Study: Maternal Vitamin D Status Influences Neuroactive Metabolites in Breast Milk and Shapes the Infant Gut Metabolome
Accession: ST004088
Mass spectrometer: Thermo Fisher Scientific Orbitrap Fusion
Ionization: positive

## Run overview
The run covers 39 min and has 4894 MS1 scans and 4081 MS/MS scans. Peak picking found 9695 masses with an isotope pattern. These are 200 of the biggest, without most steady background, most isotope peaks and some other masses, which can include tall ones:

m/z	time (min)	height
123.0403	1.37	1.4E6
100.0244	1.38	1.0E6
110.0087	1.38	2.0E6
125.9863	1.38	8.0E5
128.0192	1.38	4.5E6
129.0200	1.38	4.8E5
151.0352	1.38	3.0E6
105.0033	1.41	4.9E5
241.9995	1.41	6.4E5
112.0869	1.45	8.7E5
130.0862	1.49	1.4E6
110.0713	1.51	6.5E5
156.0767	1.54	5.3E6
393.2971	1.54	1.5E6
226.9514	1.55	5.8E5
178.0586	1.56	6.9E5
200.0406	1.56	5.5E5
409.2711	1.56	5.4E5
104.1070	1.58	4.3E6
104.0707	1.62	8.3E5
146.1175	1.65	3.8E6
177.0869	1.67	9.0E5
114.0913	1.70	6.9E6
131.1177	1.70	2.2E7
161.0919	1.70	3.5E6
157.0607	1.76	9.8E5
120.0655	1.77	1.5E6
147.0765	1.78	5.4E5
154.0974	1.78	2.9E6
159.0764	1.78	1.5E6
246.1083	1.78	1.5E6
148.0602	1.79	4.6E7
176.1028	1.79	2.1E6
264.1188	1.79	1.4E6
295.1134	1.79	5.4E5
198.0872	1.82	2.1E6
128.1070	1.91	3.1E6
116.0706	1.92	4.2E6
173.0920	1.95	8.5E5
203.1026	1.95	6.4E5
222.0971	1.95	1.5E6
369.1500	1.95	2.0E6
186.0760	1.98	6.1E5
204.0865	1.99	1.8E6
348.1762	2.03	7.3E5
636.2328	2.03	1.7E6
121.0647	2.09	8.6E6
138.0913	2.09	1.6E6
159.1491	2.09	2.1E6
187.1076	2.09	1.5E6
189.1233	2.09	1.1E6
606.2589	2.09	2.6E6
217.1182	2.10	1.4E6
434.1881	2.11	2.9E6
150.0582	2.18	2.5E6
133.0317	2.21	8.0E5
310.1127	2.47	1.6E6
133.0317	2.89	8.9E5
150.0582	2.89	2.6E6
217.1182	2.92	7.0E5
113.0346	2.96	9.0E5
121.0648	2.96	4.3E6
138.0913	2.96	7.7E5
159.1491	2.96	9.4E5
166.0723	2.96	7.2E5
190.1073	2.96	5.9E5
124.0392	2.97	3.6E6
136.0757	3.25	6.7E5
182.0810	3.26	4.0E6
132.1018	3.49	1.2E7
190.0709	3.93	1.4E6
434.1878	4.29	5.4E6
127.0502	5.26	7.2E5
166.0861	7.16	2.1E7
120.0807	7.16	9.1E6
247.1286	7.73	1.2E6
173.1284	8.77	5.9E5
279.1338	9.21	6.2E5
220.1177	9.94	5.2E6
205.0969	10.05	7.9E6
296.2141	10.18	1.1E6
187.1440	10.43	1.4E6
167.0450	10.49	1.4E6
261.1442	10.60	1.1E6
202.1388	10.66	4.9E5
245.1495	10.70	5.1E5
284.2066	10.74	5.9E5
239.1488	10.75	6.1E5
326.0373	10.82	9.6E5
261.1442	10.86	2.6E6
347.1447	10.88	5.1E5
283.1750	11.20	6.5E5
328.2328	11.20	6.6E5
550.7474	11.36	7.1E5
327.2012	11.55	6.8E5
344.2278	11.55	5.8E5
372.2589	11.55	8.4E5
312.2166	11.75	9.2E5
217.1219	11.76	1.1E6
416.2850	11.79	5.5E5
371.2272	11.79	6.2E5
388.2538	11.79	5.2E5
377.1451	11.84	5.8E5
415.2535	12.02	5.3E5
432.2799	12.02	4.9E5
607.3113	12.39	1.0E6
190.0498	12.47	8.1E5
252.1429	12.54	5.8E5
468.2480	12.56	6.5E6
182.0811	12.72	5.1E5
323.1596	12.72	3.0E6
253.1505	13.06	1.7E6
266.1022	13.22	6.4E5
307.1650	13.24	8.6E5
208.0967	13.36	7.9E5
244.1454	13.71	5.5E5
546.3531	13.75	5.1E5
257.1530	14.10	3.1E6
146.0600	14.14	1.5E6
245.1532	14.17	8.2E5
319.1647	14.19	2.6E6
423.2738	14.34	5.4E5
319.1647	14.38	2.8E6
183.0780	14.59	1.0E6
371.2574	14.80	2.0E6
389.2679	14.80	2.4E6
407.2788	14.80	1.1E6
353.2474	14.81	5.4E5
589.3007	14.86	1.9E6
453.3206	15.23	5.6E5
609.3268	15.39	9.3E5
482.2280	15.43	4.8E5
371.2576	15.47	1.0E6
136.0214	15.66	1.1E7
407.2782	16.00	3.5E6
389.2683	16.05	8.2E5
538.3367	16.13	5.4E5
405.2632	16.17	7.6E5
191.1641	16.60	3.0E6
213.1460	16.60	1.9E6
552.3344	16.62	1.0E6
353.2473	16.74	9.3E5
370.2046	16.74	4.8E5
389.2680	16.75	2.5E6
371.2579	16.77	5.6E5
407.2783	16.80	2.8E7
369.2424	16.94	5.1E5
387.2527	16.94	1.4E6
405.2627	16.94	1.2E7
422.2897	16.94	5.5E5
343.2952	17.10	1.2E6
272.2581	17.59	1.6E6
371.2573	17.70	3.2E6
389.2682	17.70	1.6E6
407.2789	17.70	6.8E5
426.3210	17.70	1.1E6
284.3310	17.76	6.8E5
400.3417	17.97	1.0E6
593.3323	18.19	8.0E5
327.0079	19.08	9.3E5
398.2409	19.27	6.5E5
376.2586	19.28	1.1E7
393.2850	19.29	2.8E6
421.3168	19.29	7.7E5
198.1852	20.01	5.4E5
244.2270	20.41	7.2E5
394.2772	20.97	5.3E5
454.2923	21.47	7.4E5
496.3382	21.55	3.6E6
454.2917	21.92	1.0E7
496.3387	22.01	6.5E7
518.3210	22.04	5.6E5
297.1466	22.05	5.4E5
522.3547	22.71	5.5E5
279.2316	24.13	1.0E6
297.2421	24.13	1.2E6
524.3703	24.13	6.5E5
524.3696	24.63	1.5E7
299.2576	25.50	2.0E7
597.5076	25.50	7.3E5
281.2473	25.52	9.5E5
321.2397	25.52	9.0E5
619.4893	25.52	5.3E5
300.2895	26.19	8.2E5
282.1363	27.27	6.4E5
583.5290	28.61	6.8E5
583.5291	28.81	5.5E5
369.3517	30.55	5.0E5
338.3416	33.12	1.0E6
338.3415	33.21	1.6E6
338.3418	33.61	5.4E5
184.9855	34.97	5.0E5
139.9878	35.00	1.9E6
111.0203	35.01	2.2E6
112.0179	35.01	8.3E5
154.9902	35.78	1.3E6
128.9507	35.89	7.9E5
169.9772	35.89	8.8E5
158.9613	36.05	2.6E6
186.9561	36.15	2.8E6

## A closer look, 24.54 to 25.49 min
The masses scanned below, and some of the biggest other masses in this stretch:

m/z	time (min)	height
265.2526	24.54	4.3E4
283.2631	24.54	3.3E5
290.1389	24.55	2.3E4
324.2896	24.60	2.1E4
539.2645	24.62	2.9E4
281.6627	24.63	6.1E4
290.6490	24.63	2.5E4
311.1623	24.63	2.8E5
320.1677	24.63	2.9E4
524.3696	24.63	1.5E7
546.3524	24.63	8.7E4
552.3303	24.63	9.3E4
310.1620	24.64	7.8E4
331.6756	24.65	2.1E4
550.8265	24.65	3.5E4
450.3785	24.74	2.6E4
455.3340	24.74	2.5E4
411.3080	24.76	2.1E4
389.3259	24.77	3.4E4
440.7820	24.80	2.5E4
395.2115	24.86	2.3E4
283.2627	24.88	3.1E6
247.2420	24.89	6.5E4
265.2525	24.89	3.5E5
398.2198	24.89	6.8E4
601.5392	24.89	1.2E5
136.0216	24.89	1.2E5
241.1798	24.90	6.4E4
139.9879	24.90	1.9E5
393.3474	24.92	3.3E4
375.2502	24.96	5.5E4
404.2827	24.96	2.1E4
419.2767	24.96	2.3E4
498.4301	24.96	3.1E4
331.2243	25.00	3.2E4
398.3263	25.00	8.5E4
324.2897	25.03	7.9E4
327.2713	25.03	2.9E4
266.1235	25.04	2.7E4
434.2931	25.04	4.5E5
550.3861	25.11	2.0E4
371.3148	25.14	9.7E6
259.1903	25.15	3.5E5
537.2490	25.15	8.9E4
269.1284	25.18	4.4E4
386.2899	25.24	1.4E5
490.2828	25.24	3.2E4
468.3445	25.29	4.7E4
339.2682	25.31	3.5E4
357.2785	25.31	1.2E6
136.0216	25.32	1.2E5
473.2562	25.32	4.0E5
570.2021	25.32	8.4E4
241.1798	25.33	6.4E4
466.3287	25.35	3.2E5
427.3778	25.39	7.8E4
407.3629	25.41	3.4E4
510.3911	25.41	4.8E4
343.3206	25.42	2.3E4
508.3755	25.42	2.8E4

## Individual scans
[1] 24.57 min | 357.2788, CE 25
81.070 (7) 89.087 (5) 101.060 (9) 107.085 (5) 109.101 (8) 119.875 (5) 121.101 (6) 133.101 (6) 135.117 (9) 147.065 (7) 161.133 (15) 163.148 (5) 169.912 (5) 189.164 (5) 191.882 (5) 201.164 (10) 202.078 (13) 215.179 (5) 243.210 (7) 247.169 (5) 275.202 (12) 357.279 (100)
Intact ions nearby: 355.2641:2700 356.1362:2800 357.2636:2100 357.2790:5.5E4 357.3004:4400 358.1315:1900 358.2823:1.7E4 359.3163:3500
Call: Ion formula C24H37O2+; adduct and structure open. Confidence 0.93.
Peak formulas, by exact mass: 81.070 = C6H9+ | 101.060 = C5H9O2+ | 107.085 = C8H11+ | 109.101 = C8H13+ | 121.101 = C9H13+ | 133.101 = C10H13+ | 135.117 = C10H15+ | 161.133 = C12H17+ (C12H20O2 lost) | 163.148 = C12H19+ (C12H18O2 lost) | 189.164 = C14H21+ (C10H16O2 lost) | 201.164 = C15H21+ (C9H16O2 lost) | 215.179 = C16H23+ (C8H14O2 lost) | 243.210 = C18H27+ (C6H10O2 lost) | 247.169 = C16H23O2+ (C8H14 lost) | 357.279 = precursor

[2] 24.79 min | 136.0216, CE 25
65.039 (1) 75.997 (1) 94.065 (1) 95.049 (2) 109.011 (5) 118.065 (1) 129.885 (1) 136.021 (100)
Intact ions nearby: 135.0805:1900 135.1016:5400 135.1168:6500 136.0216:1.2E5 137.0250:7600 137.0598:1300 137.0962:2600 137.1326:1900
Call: Ion formula C7H6NS+; adduct and structure open. Confidence 0.94.
Peak formulas, by exact mass: 65.039 = C5H5+ (C2HNS lost) | 109.011 = C6H5S+ (HCN lost) | 136.021 = precursor

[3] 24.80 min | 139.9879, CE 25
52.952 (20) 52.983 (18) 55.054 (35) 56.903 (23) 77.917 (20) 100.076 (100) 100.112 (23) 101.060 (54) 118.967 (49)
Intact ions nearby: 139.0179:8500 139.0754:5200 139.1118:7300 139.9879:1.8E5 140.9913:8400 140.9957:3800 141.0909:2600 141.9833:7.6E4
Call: Not annotated.

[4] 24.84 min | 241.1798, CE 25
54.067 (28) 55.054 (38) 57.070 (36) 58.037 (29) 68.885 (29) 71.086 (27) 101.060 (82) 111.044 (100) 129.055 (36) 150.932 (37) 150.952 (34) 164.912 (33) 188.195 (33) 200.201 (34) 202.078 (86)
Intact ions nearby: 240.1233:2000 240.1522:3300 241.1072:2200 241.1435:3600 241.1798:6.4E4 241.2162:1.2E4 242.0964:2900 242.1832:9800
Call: Ion formula C14H25O3+; adduct and structure open. This ion alone may not settle the call. Some main peaks are unassigned, so the spectrum may be mixed.

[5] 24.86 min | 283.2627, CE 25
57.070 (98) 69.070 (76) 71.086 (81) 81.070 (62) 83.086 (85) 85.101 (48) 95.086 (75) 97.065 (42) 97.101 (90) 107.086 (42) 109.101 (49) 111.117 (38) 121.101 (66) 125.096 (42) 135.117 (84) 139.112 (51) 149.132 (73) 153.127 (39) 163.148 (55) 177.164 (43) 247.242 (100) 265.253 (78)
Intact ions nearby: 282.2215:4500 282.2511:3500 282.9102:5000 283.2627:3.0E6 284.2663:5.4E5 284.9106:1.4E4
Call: Ion formula C18H35O2+; adduct and structure open. Confidence 1.00.
Peak formulas, by exact mass: 57.070 = C4H9+ | 69.070 = C5H9+ | 71.086 = C5H11+ | 81.070 = C6H9+ | 83.086 = C6H11+ | 85.101 = C6H13+ (C12H22O2 lost) | 95.086 = C7H11+ (C11H24O2 lost) | 97.065 = C6H9O+ (C12H26O lost) | 97.101 = C7H13+ (C11H22O2 lost) | 107.086 = C8H11+ | 109.101 = C8H13+ (C10H22O2 lost) | 111.117 = C8H15+ (C10H20O2 lost) | 121.101 = C9H13+ | 125.096 = C8H13O+ (C10H22O lost) | 135.117 = C10H15+ | 139.112 = C9H15O+ (C9H20O lost) | 149.132 = C11H17+ | 153.127 = C10H17O+ (C8H18O lost) | 247.242 = C18H31+ (2 H2O lost) | 265.253 = C18H33O+ (H2O lost)

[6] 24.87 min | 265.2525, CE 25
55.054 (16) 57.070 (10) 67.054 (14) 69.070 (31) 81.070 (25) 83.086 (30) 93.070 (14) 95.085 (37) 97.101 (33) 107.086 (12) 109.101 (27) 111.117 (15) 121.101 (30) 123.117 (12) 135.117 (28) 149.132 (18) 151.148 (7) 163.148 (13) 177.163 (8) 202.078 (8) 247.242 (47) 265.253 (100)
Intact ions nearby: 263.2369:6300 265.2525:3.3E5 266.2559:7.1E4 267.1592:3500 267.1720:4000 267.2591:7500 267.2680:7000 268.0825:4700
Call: Elutes with scan 5, and together they fit one molecule, C18H34O2, as [M+H]+ there and [M+H-H2O]+ here. The ion is then C18H33O+.
Peak formulas, by exact mass: 55.054 = C4H7+ | 57.070 = C4H9+ | 67.054 = C5H7+ (C13H26O lost) | 69.070 = C5H9+ (C13H24O lost) | 81.070 = C6H9+ (C12H24O lost) | 83.086 = C6H11+ (C12H22O lost) | 93.070 = C7H9+ (C11H24O lost) | 95.085 = C7H11+ (C11H22O lost) | 97.101 = C7H13+ (C11H20O lost) | 107.086 = C8H11+ (C10H22O lost) | 109.101 = C8H13+ (C10H20O lost) | 111.117 = C8H15+ (C10H18O lost) | 121.101 = C9H13+ (C9H20O lost) | 123.117 = C9H15+ (C9H18O lost) | 135.117 = C10H15+ (C8H18O lost) | 149.132 = C11H17+ (C7H16O lost) | 151.148 = C11H19+ (C7H14O lost) | 163.148 = C12H19+ (C6H14O lost) | 177.163 = C13H21+ (C5H12O lost) | 247.242 = C18H31+ (H2O lost) | 265.253 = precursor

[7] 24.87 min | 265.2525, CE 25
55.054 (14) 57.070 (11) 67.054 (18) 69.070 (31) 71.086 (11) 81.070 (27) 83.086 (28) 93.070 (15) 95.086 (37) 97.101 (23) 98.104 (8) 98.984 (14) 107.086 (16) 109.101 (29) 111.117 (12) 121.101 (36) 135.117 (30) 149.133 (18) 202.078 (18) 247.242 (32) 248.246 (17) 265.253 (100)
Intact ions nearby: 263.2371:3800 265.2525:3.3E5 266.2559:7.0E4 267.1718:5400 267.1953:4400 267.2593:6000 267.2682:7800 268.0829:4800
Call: Elutes with scan 5, and the two masses fit one molecule, C18H34O2, as [M+H]+ there and [M+H-H2O]+ here. That would make the ion C18H33O+.
Peak formulas, by exact mass: 55.054 = C4H7+ | 57.070 = C4H9+ | 67.054 = C5H7+ (C13H26O lost) | 69.070 = C5H9+ (C13H24O lost) | 71.086 = C5H11+ (C13H22O lost) | 81.070 = C6H9+ (C12H24O lost) | 83.086 = C6H11+ (C12H22O lost) | 93.070 = C7H9+ (C11H24O lost) | 95.086 = C7H11+ (C11H22O lost) | 97.101 = C7H13+ (C11H20O lost) | 107.086 = C8H11+ (C10H22O lost) | 109.101 = C8H13+ (C10H20O lost) | 111.117 = C8H15+ (C10H18O lost) | 121.101 = C9H13+ (C9H20O lost) | 135.117 = C10H15+ (C8H18O lost) | 149.133 = C11H17+ (C7H16O lost) | 247.242 = C18H31+ (H2O lost) | 265.253 = precursor

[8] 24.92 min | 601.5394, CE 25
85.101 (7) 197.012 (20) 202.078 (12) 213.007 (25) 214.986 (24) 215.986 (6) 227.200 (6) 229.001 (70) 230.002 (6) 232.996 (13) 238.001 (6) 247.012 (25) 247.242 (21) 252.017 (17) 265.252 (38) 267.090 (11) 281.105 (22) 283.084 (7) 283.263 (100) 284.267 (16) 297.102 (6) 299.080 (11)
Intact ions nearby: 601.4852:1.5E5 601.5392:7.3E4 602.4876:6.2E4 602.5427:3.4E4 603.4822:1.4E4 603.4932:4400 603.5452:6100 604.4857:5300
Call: Tentative composition C36H73O6+. The spectrum may be mixed.

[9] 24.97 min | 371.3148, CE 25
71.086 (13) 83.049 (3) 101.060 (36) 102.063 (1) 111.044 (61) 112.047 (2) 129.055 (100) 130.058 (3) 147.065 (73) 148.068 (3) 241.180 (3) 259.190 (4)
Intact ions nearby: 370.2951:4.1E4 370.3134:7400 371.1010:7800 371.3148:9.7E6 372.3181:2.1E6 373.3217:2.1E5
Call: [M+H]+ of Di(2-ethylhexyl) adipate (C22H42O4); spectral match. C(C)CCC(CC)COC(=O)CCCCC(=O)OCC(CC)CCCC Regioisomers cannot be ruled out by MS2. Class: Lipids and lipid-like molecules / Fatty Acyls.
Peak formulas, by exact mass: 71.086 = C5H11+ | 83.049 = C5H7O+ | 101.060 = C5H9O2+ | 111.044 = C6H7O2+ | 129.055 = C6H9O3+ | 147.065 = C6H11O4+ | 241.180 = C14H25O3+ (C8H18O lost) | 259.190 = C14H27O4+ (C8H16 lost)

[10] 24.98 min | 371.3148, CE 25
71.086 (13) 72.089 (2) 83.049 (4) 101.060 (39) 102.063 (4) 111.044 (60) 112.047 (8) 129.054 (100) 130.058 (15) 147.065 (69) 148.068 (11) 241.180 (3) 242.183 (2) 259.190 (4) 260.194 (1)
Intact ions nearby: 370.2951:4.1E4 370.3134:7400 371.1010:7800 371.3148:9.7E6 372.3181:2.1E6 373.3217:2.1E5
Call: Putatively Di(2-ethylhexyl) adipate (C22H42O4, [M+H]+): CCCCC(CC)COC(=O)CCCCC(=O)OCC(CC)CCCC.
Peak formulas, by exact mass: 71.086 = C5H11+ | 83.049 = C5H7O+ | 101.060 = C5H9O2+ | 111.044 = C6H7O2+ | 129.054 = C6H9O3+ | 147.065 = C6H11O4+ | 241.180 = C14H25O3+ (C8H18O lost) | 259.190 = C14H27O4+ (C8H16 lost)

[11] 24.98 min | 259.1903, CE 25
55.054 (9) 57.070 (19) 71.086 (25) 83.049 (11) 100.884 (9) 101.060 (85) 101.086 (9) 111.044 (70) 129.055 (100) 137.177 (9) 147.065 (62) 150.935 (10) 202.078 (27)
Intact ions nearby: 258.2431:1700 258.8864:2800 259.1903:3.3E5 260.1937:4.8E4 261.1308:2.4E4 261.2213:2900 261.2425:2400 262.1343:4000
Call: [M+H]+ of C14H26O4; probably Mono(2-ethylhexyl) adipate, CCCCC(CC)COC(=O)CCCCC(=O)O or a near isomer. Confidence 0.82.
Peak formulas, by exact mass: 55.054 = C4H7+ | 57.070 = C4H9+ | 71.086 = C5H11+ (C9H16O4 lost) | 83.049 = C5H7O+ (C9H20O3 lost) | 101.060 = C5H9O2+ (C9H18O2 lost) | 111.044 = C6H7O2+ | 129.055 = C6H9O3+ (C8H18O lost) | 147.065 = C6H11O4+ (C8H16 lost)
Structure candidates for C14H26O4 [M+H]+, most likely first: Mono(2-ethylhexyl) adipate, CCCCC(CC)COC(=O)CCCCC(=O)O 0.20 | Diisobutyl adipate, CC(C)COC(=O)CCCCC(=O)OCC(C)C 0.04 | something else 0.76

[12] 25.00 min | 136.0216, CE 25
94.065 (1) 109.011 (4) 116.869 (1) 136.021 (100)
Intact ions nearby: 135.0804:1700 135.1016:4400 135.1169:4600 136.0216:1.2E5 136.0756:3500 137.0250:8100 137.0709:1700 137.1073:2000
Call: Ion formula C7H6NS+; adduct and structure open. Confidence 0.92.
Peak formulas, by exact mass: 109.011 = C6H5S+ (HCN lost) | 136.021 = precursor

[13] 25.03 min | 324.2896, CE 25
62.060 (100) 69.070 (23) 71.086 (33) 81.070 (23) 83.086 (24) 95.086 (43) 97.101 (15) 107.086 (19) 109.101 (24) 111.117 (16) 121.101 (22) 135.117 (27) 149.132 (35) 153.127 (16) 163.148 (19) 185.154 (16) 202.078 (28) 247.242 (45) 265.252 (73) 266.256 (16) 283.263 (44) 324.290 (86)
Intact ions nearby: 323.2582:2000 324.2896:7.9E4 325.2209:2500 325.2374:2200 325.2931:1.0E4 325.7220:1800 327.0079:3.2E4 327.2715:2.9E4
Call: Lipid: NAE 18:2 (C20H37NO2, [M+H]+).
Peak formulas, by exact mass: 62.060 = C2H8NO+ | 69.070 = C5H9+ | 71.086 = C5H11+ | 81.070 = C6H9+ | 83.086 = C6H11+ | 95.086 = C7H11+ | 97.101 = C7H13+ | 107.086 = C8H11+ | 109.101 = C8H13+ | 111.117 = C8H15+ | 121.101 = C9H13+ | 135.117 = C10H15+ (C10H23NO2 lost) | 149.132 = C11H17+ (C9H21NO2 lost) | 153.127 = C10H17O+ (C10H21NO lost) | 163.148 = C12H19+ (C8H19NO2 lost) | 185.154 = C11H21O2+ (C9H17N lost) | 247.242 = C18H31+ (C2H7NO2 lost) | 265.252 = C18H33O+ (C2H5NO lost) | 283.263 = C18H35O2+ (C2H3N lost) | 324.290 = precursor

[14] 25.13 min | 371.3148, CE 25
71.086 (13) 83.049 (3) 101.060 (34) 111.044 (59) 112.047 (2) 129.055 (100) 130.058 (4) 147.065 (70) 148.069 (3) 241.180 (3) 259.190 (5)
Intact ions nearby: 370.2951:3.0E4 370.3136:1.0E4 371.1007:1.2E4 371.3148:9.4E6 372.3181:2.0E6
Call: Di(2-ethylhexyl) adipate, C22H42O4, [M+H]+, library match (level 2). SMILES C(CCCC(=O)OCC(CC)CCCC)C(=O)OCC(CC)CCCC Isomers are not excluded.
Peak formulas, by exact mass: 71.086 = C5H11+ | 83.049 = C5H7O+ | 101.060 = C5H9O2+ | 111.044 = C6H7O2+ | 129.055 = C6H9O3+ | 147.065 = C6H11O4+ | 241.180 = C14H25O3+ (C8H18O lost) | 259.190 = C14H27O4+ (C8H16 lost)

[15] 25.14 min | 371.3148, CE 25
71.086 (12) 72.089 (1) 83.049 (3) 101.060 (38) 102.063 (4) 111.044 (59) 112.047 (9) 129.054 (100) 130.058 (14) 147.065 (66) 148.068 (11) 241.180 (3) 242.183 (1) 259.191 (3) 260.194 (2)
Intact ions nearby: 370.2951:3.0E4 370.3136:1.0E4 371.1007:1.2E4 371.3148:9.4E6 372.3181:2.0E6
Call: C22H42O4, seen as [M+H]+. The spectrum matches Di(2-ethylhexyl) adipate, CCCCC(CC)COC(=O)CCCCC(=O)OCC(CC)CCCC (MSI level 2). Isomers are not excluded.
Peak formulas, by exact mass: 71.086 = C5H11+ | 83.049 = C5H7O+ | 101.060 = C5H9O2+ | 111.044 = C6H7O2+ | 129.054 = C6H9O3+ | 147.065 = C6H11O4+ | 241.180 = C14H25O3+ (C8H18O lost) | 259.191 = C14H27O4+ (C8H16 lost)

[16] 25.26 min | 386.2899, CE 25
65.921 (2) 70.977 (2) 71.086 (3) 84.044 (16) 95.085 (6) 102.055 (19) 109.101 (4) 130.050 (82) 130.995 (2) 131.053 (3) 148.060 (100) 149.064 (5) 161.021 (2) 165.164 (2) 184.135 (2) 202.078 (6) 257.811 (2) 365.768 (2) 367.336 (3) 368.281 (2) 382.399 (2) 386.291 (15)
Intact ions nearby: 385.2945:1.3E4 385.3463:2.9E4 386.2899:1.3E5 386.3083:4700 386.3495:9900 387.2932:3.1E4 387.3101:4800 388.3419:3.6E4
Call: Level 2: C21H39NO5 | [M+H]+ | CCCCCCCCCCCCCCCC(=O)NC(CCC(=O)O)C(=O)O Branching and double-bond position are not determined by this spectrum.
Peak formulas, by exact mass: 84.044 = C4H6NO+ | 95.085 = C7H11+ | 102.055 = C4H8NO2+ | 109.101 = C8H13+ | 130.050 = C5H8NO3+ | 148.060 = C5H10NO4+ | 386.291 = precursor

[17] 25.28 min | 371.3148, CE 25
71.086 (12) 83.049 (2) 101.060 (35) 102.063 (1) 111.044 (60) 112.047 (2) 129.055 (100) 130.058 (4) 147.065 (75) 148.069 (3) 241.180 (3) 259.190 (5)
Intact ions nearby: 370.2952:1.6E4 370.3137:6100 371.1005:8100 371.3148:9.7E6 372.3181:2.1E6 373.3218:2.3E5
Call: Level 2: Di(2-ethylhexyl) adipate | C22H42O4 | [M+H]+ | C(OC(=O)CCCCC(=O)OCC(CC)CCCC)C(CC)CCCC Regioisomers cannot be ruled out by MS2. Class: Fatty Acyls.
Peak formulas, by exact mass: 71.086 = C5H11+ | 83.049 = C5H7O+ | 101.060 = C5H9O2+ | 111.044 = C6H7O2+ | 129.055 = C6H9O3+ | 147.065 = C6H11O4+ | 241.180 = C14H25O3+ (C8H18O lost) | 259.190 = C14H27O4+ (C8H16 lost)

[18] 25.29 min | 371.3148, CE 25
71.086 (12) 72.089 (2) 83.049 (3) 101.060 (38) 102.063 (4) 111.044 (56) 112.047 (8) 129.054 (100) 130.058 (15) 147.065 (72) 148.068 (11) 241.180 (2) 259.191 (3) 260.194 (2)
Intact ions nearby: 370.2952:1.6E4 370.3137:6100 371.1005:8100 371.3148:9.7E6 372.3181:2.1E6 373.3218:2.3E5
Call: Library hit: Di(2-ethylhexyl) adipate; C22H42O4; [M+H]+; C(CC)CC(CC)COC(=O)CCCCC(=O)OCC(CC)CCCC. Isomers are not excluded. (Lipids and lipid-like molecules / Fatty Acyls).
Peak formulas, by exact mass: 71.086 = C5H11+ | 83.049 = C5H7O+ | 101.060 = C5H9O2+ | 111.044 = C6H7O2+ | 129.054 = C6H9O3+ | 147.065 = C6H11O4+ | 241.180 = C14H25O3+ (C8H18O lost) | 259.191 = C14H27O4+ (C8H16 lost)

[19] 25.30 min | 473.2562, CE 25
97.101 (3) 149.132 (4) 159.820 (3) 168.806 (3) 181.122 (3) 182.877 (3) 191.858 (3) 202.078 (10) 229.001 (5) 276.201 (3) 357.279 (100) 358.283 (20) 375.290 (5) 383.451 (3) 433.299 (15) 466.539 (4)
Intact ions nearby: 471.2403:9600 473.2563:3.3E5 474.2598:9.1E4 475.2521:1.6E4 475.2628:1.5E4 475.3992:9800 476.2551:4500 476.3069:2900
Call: Ion formula C24H41O7S+; adduct and structure open.

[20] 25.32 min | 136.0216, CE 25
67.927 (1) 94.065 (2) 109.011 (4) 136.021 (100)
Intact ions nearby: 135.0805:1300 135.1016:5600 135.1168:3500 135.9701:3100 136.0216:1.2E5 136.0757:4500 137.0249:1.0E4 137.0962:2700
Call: Ion formula C7H6NS+; adduct and structure open. Confidence 0.92.
Peak formulas, by exact mass: 109.011 = C6H5S+ (HCN lost) | 136.021 = precursor

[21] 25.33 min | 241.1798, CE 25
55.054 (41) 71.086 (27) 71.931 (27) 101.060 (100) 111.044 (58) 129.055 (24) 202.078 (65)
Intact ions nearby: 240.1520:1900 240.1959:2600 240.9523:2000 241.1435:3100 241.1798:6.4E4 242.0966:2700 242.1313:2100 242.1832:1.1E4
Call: Ion formula C14H25O3+; adduct and structure open. Confidence 0.99.
Peak formulas, by exact mass: 55.054 = C4H7+ (C10H18O3 lost) | 71.086 = C5H11+ (C9H14O3 lost) | 101.060 = C5H9O2+ (C9H16O lost) | 111.044 = C6H7O2+ (C8H18O lost) | 129.055 = C6H9O3+ (C8H16 lost)

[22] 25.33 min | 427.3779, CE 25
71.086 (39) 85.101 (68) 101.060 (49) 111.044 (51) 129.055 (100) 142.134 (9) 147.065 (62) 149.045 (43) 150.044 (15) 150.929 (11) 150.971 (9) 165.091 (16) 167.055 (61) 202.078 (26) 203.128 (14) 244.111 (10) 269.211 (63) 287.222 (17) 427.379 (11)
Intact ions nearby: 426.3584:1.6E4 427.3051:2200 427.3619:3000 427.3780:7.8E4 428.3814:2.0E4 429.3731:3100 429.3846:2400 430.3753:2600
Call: C26H51O4+; most likely C26H50O4 as [M+H]+. No structure assigned. Confidence 0.98. Likely class: Fatty Acyls.
Peak formulas, by exact mass: 71.086 = C5H11+ | 85.101 = C6H13+ | 101.060 = C5H9O2+ | 111.044 = C6H7O2+ | 129.055 = C6H9O3+ | 147.065 = C6H11O4+ | 165.091 = C10H13O2+ | 203.128 = C10H19O4+ | 269.211 = C16H29O3+ (C10H22O lost) | 287.222 = C16H31O4+ (C10H20 lost) | 427.379 = precursor
Structure candidates for C26H50O4 [M+H]+, most likely first: bis(8-methylnonyl) hexanedioate, CC(C)CCCCCCCOC(=O)CCCCC(=O)OCCCCCCCC(C)C 0.13 | didecyl hexanedioate, CCCCCCCCCCOC(=O)CCCCC(=O)OCCCCCCCCCC 0.05 | CC(C)CCCC(C)CCOC(=O)CCCCC(=O)OCCC(C)CCCC(C)C (in silico) 0.04 | bis(5-methyl-2-propan-2-ylhexyl) hexanedioate, CC(C)CCC(COC(=O)CCCCC(=O)OCC(CCC(C)C)C(C)C)C(C)C 0.04 | bis(2-ethyloctyl) hexanedioate, CCCCCCC(CC)COC(=O)CCCCC(=O)OCC(CC)CCCCCC 0.04 | something else 0.70

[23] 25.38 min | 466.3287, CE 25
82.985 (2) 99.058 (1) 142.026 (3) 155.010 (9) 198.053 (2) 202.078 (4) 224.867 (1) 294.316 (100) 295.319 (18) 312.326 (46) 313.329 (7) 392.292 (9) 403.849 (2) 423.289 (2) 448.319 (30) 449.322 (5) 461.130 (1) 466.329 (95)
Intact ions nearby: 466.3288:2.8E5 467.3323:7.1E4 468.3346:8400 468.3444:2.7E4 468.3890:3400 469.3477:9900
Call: C23H49NO6P+; most likely C23H48NO6P as [M+H]+. No structure assigned. Confidence 0.97. Likely class: Glycerophospholipids.
Peak formulas, by exact mass: 155.010 = C3H8O5P+ | 294.316 = C20H40N+ (C3H9O6P lost) | 312.326 = C20H42NO+ (C3H7O5P lost) | 392.292 = C20H43NO4P+ (C3H6O2 lost) | 448.319 = C23H47NO5P+ (H2O lost) | 466.329 = precursor
Structure candidates for C23H48NO6P [M+H]+, most likely first: CCCCCCCCC=CCCCCCCCCNCCOP(=O)(O)OCC(O)CO (in silico) 0.09 | something else 0.91

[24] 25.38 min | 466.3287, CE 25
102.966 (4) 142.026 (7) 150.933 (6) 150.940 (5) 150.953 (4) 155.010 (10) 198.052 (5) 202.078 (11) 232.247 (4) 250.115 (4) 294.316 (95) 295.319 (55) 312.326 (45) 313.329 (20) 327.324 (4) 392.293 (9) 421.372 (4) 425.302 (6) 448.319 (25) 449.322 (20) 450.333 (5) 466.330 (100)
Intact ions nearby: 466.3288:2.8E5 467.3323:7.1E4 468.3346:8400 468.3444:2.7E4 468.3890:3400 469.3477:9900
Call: C23H49NO6P+; most likely C23H48NO6P as [M+H]+. No structure assigned. Confidence 0.94. Likely class: Glycerophospholipids.
Peak formulas, by exact mass: 142.026 = C2H9NO4P+ | 155.010 = C3H8O5P+ | 198.052 = C5H13NO5P+ | 294.316 = C20H40N+ (C3H9O6P lost) | 312.326 = C20H42NO+ (C3H7O5P lost) | 392.293 = C20H43NO4P+ (C3H6O2 lost) | 425.302 = C21H46O6P+ (C2H3N lost) | 448.319 = C23H47NO5P+ (H2O lost) | 466.330 = precursor
Structure candidates for C23H48NO6P [M+H]+, most likely first: CCCCCCCCC=CCCCCCCCCNCCOP(=O)(O)OCC(O)CO (in silico) 0.09 | something else 0.91

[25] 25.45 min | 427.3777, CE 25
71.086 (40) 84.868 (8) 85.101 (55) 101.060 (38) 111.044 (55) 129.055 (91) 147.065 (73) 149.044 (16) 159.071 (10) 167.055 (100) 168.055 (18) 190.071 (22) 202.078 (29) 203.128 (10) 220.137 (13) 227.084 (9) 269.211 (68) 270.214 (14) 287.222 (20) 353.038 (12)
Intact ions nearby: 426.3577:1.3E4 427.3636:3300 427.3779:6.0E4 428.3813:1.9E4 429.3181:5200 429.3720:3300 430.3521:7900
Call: C26H51O4+; most likely C26H50O4 as [M+H]+. No structure assigned. Confidence 0.98. Likely class: Fatty Acyls.
Peak formulas, by exact mass: 71.086 = C5H11+ | 85.101 = C6H13+ | 101.060 = C5H9O2+ | 111.044 = C6H7O2+ | 129.055 = C6H9O3+ | 147.065 = C6H11O4+ | 203.128 = C10H19O4+ | 269.211 = C16H29O3+ (C10H22O lost) | 287.222 = C16H31O4+ (C10H20 lost)
Structure candidates for C26H50O4 [M+H]+, most likely first: bis(8-methylnonyl) hexanedioate, CC(C)CCCCCCCOC(=O)CCCCC(=O)OCCCCCCCC(C)C 0.13 | didecyl hexanedioate, CCCCCCCCCCOC(=O)CCCCC(=O)OCCCCCCCCCC 0.05 | CC(C)CCCC(C)CCOC(=O)CCCCC(=O)OCCC(C)CCCC(C)C (in silico) 0.04 | bis(5-methyl-2-propan-2-ylhexyl) hexanedioate, CC(C)CCC(COC(=O)CCCCC(=O)OCC(CCC(C)C)C(C)C)C(C)C 0.04 | bis(2-ethyloctyl) hexanedioate, CCCCCCC(CC)COC(=O)CCCCC(=O)OCC(CC)CCCCCC 0.04 | something else 0.70

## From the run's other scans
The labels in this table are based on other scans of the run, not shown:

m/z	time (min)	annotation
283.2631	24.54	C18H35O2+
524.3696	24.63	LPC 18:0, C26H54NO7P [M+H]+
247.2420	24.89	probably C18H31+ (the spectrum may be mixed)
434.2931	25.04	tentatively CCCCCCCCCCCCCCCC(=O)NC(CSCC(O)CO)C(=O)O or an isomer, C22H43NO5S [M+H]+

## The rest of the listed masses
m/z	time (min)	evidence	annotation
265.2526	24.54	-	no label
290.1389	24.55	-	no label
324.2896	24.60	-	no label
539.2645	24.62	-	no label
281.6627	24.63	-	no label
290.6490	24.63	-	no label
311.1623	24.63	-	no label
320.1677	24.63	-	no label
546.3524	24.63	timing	probably [M+Na]+ of the molecule that gives 524.3696 (LPC 18:0)
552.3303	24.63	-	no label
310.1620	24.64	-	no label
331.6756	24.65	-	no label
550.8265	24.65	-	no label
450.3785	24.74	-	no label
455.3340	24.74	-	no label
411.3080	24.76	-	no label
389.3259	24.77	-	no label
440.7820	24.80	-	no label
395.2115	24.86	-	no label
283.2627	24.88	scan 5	C18H35O2+
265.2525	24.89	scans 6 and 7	C18H33O+
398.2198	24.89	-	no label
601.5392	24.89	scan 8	tentatively C36H73O6+ (the spectrum may be mixed)
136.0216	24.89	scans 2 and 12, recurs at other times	C7H6NS+ (perhaps background, or a peak's tail)
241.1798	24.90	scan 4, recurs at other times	probably C14H25O3+ (the spectrum may be mixed) (perhaps background, or a peak's tail)
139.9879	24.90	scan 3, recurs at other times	no label (perhaps background, or a peak's tail)
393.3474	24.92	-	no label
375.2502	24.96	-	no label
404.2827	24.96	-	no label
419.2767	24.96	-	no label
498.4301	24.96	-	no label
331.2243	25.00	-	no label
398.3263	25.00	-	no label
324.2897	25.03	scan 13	NAE 18:2, C20H37NO2 [M+H]+
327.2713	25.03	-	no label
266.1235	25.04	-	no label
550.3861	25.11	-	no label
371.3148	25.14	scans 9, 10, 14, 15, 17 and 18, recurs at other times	putatively Di(2-ethylhexyl) adipate, C22H42O4 [M+H]+, usually a lab contaminant (perhaps background, or a peak's tail)
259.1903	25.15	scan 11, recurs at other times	likely Mono(2-ethylhexyl) adipate or an isomer, C14H26O4 [M+H]+, usually a lab contaminant (perhaps background, or a peak's tail)
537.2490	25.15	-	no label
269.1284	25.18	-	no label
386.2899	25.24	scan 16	putatively CCCCCCCCCCCCCCCC(=O)NC(CCC(=O)O)C(=O)O or an isomer, C21H39NO5 [M+H]+
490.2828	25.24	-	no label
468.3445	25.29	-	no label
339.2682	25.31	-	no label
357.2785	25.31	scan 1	C24H37O2+
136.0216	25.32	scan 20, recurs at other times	C7H6NS+ (perhaps background, or a peak's tail)
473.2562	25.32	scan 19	probably C24H41O7S+
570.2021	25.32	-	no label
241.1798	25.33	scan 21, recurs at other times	C14H25O3+ (perhaps background, or a peak's tail)
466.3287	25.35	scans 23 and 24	probably C23H48NO6P [M+H]+
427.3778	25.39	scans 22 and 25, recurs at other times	probably C26H50O4 [M+H]+ (perhaps background, or a peak's tail)
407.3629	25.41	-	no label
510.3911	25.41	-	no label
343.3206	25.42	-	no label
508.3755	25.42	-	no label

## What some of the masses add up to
- At 24.63 min, 2 masses probably come from one molecule, LPC 18:0 (C26H54NO7P): 524.3696 [M+H]+ and 546.3524 [M+Na]+.